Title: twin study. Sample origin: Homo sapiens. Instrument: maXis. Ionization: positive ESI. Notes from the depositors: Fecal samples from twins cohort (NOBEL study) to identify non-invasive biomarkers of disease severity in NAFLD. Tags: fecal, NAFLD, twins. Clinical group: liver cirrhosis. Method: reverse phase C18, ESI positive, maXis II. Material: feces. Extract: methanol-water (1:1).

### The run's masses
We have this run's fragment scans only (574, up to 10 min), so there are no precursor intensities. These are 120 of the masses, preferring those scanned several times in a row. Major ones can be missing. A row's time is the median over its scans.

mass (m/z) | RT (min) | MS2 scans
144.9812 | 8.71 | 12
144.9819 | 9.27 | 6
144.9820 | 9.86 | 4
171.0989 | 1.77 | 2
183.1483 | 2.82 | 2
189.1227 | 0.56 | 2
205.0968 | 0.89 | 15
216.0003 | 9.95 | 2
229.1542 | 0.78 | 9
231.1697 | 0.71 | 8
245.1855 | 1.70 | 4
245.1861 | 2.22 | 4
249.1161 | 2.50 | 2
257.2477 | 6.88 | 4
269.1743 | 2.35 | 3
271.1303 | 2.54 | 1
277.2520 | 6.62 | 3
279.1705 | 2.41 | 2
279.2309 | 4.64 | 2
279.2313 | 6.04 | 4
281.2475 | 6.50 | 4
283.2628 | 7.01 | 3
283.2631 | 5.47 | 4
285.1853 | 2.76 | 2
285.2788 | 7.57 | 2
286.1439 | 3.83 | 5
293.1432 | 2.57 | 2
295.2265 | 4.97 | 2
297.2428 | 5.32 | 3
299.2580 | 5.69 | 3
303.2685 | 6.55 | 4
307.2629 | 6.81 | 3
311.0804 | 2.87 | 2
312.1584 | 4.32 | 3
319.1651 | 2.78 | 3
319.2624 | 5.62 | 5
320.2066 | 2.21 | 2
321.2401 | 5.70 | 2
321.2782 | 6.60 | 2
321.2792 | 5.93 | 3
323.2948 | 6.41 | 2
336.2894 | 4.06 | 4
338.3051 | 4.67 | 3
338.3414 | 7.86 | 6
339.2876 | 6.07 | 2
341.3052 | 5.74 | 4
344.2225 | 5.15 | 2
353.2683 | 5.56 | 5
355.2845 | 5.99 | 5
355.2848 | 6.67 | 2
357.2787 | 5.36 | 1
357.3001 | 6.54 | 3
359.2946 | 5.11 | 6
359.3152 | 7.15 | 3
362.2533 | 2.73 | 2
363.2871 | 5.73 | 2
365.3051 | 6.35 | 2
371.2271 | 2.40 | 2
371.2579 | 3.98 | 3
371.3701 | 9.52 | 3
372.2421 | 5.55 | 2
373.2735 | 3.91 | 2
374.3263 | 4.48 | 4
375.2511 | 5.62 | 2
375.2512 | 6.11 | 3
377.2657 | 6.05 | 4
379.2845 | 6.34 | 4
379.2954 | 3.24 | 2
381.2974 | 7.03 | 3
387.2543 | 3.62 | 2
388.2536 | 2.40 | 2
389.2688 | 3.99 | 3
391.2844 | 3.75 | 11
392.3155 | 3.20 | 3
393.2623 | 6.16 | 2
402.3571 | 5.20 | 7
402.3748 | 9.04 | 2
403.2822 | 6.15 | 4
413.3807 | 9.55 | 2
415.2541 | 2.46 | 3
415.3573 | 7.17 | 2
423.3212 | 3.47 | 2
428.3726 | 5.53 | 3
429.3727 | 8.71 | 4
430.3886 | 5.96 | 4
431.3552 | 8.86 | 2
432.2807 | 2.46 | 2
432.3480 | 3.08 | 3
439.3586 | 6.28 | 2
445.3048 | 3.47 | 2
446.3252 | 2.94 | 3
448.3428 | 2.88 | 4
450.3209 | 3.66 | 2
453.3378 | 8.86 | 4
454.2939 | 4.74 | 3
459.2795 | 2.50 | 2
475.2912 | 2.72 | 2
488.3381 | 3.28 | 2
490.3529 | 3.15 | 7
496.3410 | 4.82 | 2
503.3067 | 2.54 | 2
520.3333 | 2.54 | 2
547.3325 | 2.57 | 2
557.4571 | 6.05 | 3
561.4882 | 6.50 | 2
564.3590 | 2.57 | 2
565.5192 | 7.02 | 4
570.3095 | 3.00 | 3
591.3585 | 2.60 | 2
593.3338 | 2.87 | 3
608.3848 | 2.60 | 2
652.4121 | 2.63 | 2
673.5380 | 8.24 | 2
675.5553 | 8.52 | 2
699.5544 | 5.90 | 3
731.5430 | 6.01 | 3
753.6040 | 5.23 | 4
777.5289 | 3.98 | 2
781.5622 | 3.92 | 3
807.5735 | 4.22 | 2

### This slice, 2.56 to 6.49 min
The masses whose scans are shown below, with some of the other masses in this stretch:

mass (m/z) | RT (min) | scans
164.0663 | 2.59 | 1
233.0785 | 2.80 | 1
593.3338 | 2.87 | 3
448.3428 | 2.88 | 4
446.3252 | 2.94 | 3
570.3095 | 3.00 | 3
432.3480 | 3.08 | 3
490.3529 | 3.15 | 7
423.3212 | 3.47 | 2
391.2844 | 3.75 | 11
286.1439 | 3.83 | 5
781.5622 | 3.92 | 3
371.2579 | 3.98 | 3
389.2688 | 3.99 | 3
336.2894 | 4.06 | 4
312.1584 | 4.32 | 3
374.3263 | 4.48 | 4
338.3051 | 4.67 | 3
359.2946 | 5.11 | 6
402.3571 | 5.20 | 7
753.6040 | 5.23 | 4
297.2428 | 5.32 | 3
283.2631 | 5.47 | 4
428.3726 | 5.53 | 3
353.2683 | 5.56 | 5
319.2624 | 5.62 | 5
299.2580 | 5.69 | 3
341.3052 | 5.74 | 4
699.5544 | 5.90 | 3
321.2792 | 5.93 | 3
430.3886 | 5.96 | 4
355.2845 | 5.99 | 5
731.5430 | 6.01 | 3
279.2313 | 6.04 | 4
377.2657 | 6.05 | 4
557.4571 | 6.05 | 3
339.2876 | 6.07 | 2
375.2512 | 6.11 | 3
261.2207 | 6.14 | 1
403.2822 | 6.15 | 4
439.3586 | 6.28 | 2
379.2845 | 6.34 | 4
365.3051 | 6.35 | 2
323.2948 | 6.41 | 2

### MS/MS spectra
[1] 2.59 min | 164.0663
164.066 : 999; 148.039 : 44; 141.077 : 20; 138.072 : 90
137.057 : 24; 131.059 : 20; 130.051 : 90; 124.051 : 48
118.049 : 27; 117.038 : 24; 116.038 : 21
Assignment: Low-mass fragments fit 118.049 C4H8NO3+.

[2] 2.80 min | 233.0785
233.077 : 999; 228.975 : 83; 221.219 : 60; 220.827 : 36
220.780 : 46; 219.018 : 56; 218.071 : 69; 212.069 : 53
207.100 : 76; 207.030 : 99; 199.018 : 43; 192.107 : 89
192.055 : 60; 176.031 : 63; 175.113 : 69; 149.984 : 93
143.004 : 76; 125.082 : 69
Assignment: Best ion formula, uncertain: C11H14NaO4+. This ion alone may not settle the call.

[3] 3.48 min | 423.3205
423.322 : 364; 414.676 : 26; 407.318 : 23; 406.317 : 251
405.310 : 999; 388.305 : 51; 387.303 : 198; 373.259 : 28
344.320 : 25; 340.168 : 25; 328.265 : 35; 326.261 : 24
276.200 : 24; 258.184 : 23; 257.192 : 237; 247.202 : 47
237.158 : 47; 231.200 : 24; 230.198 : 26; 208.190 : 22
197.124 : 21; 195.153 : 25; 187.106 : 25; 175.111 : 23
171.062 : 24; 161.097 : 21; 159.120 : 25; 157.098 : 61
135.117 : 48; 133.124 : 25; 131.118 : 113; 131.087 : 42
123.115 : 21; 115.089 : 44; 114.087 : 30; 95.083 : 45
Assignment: Best ion formula, uncertain: C24H43N2O4+. A better scan would help confirm this.
Assigned peaks: 423.322 = C24H43N2O4+ (precursor); 406.317 = C24H42N2O3+•; 405.310 = C24H41N2O3+ (H2O lost); 237.158 = C13H21N2O2+; 135.117 = C10H15+; 131.118 = C6H15N2O+

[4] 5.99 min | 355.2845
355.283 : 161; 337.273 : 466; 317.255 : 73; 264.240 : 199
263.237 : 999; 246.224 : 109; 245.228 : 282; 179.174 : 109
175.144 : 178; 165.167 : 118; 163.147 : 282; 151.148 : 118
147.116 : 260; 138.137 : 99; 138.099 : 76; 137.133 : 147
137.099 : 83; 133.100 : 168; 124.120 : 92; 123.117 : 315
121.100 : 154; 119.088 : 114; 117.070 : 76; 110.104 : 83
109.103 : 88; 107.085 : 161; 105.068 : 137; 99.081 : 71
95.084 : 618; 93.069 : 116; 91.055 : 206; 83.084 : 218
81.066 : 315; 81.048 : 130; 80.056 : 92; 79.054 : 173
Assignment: Tentative: MG 18:2 (C21H38O4, [M+H]+). Belongs to monoacylglycerol.
Assigned peaks: 355.283 = C21H39O4+ (precursor); 337.273 = C21H37O3+ (H2O lost); 263.237 = C18H31O+ (C3H8O3 lost); 163.147 = C12H19+; 151.148 = C11H19+; 147.116 = C11H15+; 137.133 = C10H17+; 133.100 = C10H13+; 123.117 = C9H15+; 121.100 = C9H13+; 107.085 = C8H11+; 105.068 = C8H9+; 99.081 = C6H11O+; 95.084 = C7H11+; 93.069 = C7H9+; 83.084 = C6H11+; 79.054 = C6H7+

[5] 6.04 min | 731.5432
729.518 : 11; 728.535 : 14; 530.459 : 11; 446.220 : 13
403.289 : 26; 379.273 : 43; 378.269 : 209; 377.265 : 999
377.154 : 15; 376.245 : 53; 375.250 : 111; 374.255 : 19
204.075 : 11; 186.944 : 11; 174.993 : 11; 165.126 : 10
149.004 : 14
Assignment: Elutes with scan 4, and the two masses fit one molecule, C21H38O4, as [M+H]+ there and [2M+Na]+ here. That would make the ion C42H76NaO8+.

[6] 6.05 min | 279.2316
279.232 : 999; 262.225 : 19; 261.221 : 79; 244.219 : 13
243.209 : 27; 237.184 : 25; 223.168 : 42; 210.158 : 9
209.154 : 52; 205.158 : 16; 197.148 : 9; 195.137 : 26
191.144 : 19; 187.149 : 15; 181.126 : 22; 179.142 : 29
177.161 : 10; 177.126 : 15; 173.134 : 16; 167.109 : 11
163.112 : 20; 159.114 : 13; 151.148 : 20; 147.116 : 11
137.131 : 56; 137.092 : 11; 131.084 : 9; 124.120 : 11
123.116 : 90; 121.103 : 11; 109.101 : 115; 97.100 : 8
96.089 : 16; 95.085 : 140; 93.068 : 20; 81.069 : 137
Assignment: Likely the lipid FA 18:3 (C18H30O2, [M+H]+).
Assigned peaks: 279.232 = C18H31O2+ (precursor); 261.221 = C18H29O+ (H2O lost); 243.209 = C18H27+ (2 H2O lost); 237.184 = C15H25O2+ (C3H6 lost); 223.168 = C14H23O2+ (C4H8 lost); 205.158 = C14H21O+ (C4H10O lost); 195.137 = C12H19O2+ (C6H12 lost); 179.142 = C12H19O+; 177.126 = C12H17O+; 163.112 = C11H15O+; 151.148 = C11H19+; 147.116 = C11H15+; 137.131 = C10H17+; 123.116 = C9H15+; 109.101 = C8H13+; 97.100 = C7H13+; 95.085 = C7H11+; 81.069 = C6H9+

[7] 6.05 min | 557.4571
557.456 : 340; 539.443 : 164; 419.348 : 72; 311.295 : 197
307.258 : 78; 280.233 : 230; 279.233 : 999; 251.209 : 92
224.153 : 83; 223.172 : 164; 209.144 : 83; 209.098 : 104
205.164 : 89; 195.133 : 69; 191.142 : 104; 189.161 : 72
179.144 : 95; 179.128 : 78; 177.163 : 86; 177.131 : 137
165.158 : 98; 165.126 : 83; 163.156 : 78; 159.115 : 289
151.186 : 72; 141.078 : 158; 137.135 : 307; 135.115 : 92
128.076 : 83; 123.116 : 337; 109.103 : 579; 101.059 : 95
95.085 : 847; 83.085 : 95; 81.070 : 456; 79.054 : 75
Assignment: Elutes with scan 6, and together they fit one molecule, C18H30O2, as [M+H]+ there and [2M+H]+ here. So this ion is probably C36H61O4+.

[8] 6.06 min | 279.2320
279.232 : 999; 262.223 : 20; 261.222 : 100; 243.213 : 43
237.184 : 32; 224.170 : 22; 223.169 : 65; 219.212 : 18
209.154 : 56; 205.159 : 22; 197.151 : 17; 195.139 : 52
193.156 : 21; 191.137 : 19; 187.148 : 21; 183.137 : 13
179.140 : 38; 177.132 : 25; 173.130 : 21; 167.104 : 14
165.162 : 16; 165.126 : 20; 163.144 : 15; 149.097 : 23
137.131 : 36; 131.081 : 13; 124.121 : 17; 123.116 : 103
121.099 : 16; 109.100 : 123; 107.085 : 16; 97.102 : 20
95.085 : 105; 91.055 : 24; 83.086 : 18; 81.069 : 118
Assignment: Composition C18H31O2+; not identified further. Likely class: Fatty Acyls.
Assigned peaks: 279.232 = C18H31O2+ (precursor); 237.184 = C15H25O2+ (C3H6 lost); 223.169 = C14H23O2+ (C4H8 lost); 193.156 = C13H21O+ (C5H10O lost); 183.137 = C11H19O2+ (C7H12 lost); 165.162 = C12H21+; 165.126 = C11H17O+; 137.131 = C10H17+; 123.116 = C9H15+; 109.100 = C8H13+; 107.085 = C8H11+; 95.085 = C7H11+; 91.055 = C7H7+; 83.086 = C6H11+; 81.069 = C6H9+

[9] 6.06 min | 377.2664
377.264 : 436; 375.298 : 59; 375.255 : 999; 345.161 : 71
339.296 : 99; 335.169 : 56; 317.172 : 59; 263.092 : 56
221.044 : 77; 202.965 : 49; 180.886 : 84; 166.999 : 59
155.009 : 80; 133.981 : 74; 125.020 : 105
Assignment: Elutes with scan 4, and the two masses fit one molecule, C21H38O4, as [M+H]+ there and [M+Na]+ here. The ion is then C21H38NaO4+.

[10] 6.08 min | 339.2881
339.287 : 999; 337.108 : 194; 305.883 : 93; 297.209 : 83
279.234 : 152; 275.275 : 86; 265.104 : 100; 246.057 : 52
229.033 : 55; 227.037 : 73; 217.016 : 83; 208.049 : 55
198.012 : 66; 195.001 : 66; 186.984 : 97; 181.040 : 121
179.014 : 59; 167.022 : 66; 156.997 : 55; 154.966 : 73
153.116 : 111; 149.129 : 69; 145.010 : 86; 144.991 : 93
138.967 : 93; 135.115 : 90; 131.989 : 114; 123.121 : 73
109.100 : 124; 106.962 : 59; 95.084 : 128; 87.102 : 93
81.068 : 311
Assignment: Best ion formula, uncertain: C21H39O3+.

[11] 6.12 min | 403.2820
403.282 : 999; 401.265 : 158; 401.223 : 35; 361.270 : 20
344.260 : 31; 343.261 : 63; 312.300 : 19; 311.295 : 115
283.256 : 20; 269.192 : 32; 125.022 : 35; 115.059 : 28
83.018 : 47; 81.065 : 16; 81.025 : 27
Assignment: Precursor loses C2H2O to 361.270, C2H4O2 to 343.261. Tentative formulas, best first: C25H39O4+ 0.16.

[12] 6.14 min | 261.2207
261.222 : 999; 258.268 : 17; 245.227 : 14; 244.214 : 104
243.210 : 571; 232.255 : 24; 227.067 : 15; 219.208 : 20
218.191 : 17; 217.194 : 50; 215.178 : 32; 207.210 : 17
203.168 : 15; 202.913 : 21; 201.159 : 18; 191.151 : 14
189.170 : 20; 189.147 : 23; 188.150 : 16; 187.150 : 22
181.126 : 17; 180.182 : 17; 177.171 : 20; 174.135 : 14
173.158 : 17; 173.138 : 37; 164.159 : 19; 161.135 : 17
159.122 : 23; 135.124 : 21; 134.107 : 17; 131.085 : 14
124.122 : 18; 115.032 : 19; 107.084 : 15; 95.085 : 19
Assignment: Tentative formulas, best first: C18H29O+ 0.91. Assuming C18H29O+: assigned product ions: 243.210 C18H27+, 217.194 C16H25+, 215.178 C16H23+.

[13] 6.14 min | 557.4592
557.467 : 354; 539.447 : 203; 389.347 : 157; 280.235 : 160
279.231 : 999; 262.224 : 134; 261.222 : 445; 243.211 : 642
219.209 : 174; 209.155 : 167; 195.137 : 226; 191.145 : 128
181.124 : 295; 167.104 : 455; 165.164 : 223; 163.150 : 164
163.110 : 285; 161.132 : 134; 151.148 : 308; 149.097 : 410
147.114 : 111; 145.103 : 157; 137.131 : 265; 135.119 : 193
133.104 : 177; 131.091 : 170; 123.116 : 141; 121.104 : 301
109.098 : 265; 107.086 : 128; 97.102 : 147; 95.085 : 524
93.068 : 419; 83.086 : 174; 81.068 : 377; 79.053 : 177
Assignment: Elutes with scan 6, and together they fit one molecule, C18H30O2, as [M+H]+ there and [2M+H]+ here. So this ion is probably C36H61O4+.

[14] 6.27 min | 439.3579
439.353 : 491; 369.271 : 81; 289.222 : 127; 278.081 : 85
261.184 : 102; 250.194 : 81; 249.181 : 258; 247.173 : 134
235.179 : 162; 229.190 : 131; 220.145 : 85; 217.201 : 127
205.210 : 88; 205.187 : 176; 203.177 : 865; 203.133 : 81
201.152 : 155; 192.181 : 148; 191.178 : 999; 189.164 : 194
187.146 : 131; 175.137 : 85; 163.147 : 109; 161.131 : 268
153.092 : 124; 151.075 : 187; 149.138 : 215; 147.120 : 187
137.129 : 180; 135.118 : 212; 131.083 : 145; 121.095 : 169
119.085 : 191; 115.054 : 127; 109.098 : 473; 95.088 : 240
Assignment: Composition C30H47O2+; not identified further.

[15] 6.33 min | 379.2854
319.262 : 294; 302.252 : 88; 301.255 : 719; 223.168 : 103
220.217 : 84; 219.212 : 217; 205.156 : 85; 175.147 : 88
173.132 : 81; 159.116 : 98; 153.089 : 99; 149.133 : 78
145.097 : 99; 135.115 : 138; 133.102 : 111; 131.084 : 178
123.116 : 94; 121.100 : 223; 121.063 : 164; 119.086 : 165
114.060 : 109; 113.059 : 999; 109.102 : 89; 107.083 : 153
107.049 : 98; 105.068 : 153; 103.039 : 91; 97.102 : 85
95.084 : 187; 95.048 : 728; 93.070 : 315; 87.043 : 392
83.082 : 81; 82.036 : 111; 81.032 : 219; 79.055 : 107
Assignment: [M+H]+ of C23H38O4; a weak lead is Persenone A, CCCCCC=CCC=CCCCCCC=CC(=O)CC(O)COC(C)=O or something close to it.
Assigned peaks: 319.262 = C21H35O2+ (C2H4O2 lost); 223.168 = C14H23O2+; 175.147 = C13H19+; 173.132 = C13H17+; 159.116 = C12H15+; 131.084 = C10H11+; 123.116 = C9H15+; 121.100 = C9H13+; 121.063 = C8H9O+; 113.059 = C6H9O2+; 107.049 = C7H7O+; 105.068 = C8H9+; 103.039 = C4H7O3+; 95.084 = C7H11+; 95.048 = C6H7O+; 93.070 = C7H9+; 87.043 = C4H7O2+

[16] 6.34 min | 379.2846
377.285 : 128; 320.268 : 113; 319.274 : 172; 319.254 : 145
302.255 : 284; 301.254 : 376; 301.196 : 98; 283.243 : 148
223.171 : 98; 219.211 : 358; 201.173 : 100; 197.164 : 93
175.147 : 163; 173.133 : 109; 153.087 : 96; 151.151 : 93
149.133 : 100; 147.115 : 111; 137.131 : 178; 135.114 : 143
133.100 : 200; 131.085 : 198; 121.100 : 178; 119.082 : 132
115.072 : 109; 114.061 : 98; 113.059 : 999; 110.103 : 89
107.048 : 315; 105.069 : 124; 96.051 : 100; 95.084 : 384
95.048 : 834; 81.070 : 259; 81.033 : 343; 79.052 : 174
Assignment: Likely formula C23H38O4 ([M+H]+, ion C23H39O4+).
Assigned peaks: 320.268 = C21H36O2+•; 175.147 = C13H19+; 147.115 = C11H15+; 133.100 = C10H13+; 131.085 = C10H11+; 121.100 = C9H13+; 113.059 = C6H9O2+; 107.048 = C7H7O+; 105.069 = C8H9+; 95.048 = C6H7O+; 81.070 = C6H9+; 81.033 = C5H5O+
Structure candidates for C23H38O4 [M+H]+, most likely first: Persenone A, CCCCCC=CCC=CCCCCCC=CC(=O)CC(O)COC(C)=O (0.51); none of these (0.49)

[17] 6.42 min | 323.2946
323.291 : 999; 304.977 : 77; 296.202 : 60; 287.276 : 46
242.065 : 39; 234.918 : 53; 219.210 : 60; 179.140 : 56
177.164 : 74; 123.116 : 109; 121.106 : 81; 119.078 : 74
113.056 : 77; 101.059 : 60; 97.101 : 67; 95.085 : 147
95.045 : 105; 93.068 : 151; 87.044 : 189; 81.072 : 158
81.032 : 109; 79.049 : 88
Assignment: Best ion formula, uncertain: C21H39O2+.

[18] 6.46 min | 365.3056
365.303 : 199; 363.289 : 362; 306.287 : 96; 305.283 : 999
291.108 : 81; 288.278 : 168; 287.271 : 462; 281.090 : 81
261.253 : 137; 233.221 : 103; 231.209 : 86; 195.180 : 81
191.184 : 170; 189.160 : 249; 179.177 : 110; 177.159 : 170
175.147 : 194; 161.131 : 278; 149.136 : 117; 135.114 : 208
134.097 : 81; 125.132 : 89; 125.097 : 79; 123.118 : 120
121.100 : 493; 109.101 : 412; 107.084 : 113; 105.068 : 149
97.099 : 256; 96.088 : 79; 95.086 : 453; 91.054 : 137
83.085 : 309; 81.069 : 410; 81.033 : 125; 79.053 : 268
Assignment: Best ion formula, uncertain: C23H41O3+. A better scan would help confirm this.
Assigned peaks: 365.303 = C23H41O3+ (precursor); 305.283 = C21H37O+ (C2H4O2 lost); 288.278 = C21H36+•; 287.271 = C21H35+ (C2H6O3 lost); 231.209 = C17H27+; 175.147 = C13H19+; 161.131 = C12H17+; 125.132 = C9H17+; 121.100 = C9H13+; 109.101 = C8H13+; 95.086 = C7H11+; 91.054 = C7H7+; 83.085 = C6H11+; 81.069 = C6H9+; 81.033 = C5H5O+

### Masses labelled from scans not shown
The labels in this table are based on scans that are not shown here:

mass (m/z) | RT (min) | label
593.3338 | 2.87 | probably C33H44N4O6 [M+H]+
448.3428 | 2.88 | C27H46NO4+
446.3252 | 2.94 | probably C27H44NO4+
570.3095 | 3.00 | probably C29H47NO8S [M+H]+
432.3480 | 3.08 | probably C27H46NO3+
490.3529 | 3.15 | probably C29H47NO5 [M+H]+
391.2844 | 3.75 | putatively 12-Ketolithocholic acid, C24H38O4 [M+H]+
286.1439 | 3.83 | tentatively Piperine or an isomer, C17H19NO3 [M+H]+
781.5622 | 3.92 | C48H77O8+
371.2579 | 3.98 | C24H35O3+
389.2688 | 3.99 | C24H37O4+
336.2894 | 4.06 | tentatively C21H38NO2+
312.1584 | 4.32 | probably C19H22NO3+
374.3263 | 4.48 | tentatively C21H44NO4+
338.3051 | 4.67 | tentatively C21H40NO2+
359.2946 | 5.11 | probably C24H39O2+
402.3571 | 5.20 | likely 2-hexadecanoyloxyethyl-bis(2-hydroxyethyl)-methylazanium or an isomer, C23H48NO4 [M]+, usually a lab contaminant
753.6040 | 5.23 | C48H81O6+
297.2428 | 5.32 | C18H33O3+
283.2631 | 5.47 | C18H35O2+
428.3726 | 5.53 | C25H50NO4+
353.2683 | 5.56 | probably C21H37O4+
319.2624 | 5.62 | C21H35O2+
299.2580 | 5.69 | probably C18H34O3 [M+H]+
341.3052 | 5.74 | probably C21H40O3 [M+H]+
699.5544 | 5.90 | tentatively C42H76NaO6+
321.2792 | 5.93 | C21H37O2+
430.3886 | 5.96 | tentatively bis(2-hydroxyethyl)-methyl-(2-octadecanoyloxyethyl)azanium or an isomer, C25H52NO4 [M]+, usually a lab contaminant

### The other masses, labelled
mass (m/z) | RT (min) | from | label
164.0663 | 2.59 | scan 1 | unknown
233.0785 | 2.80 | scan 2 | tentatively C11H14NaO4+
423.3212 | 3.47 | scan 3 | tentatively C24H43N2O4+
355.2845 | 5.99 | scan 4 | tentatively MG 18:2 or an isomer, C21H38O4 [M+H]+
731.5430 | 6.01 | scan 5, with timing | probably [2M+Na]+ of the molecule that gives 355.2845 (tentatively MG 18:2 or an isomer)
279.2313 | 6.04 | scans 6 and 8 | likely FA 18:3, C18H30O2 [M+H]+
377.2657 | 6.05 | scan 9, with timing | probably [M+Na]+ of the molecule that gives 355.2845 (tentatively MG 18:2 or an isomer)
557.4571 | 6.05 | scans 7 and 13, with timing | probably [2M+H]+ of the molecule that gives 279.2313 (likely FA 18:3)
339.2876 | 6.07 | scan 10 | tentatively C21H39O3+
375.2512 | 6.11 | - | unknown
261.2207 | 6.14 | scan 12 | unknown
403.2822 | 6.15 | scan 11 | unknown
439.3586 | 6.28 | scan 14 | probably C30H47O2+
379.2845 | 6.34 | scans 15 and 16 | tentatively Persenone A or an isomer, C23H38O4 [M+H]+
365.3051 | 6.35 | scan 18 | tentatively C23H41O3+
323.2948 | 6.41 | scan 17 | tentatively C21H39O2+

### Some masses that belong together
- At 5.99 min, 3 masses probably come from one molecule, tentatively MG 18:2 or an isomer (C21H38O4): 355.2845 [M+H]+, 377.2657 [M+Na]+ and 731.5430 [2M+Na]+.
- At 6.04 min, 2 masses probably come from one molecule, likely FA 18:3 (C18H30O2): 279.2313 [M+H]+ and 557.4571 [2M+H]+.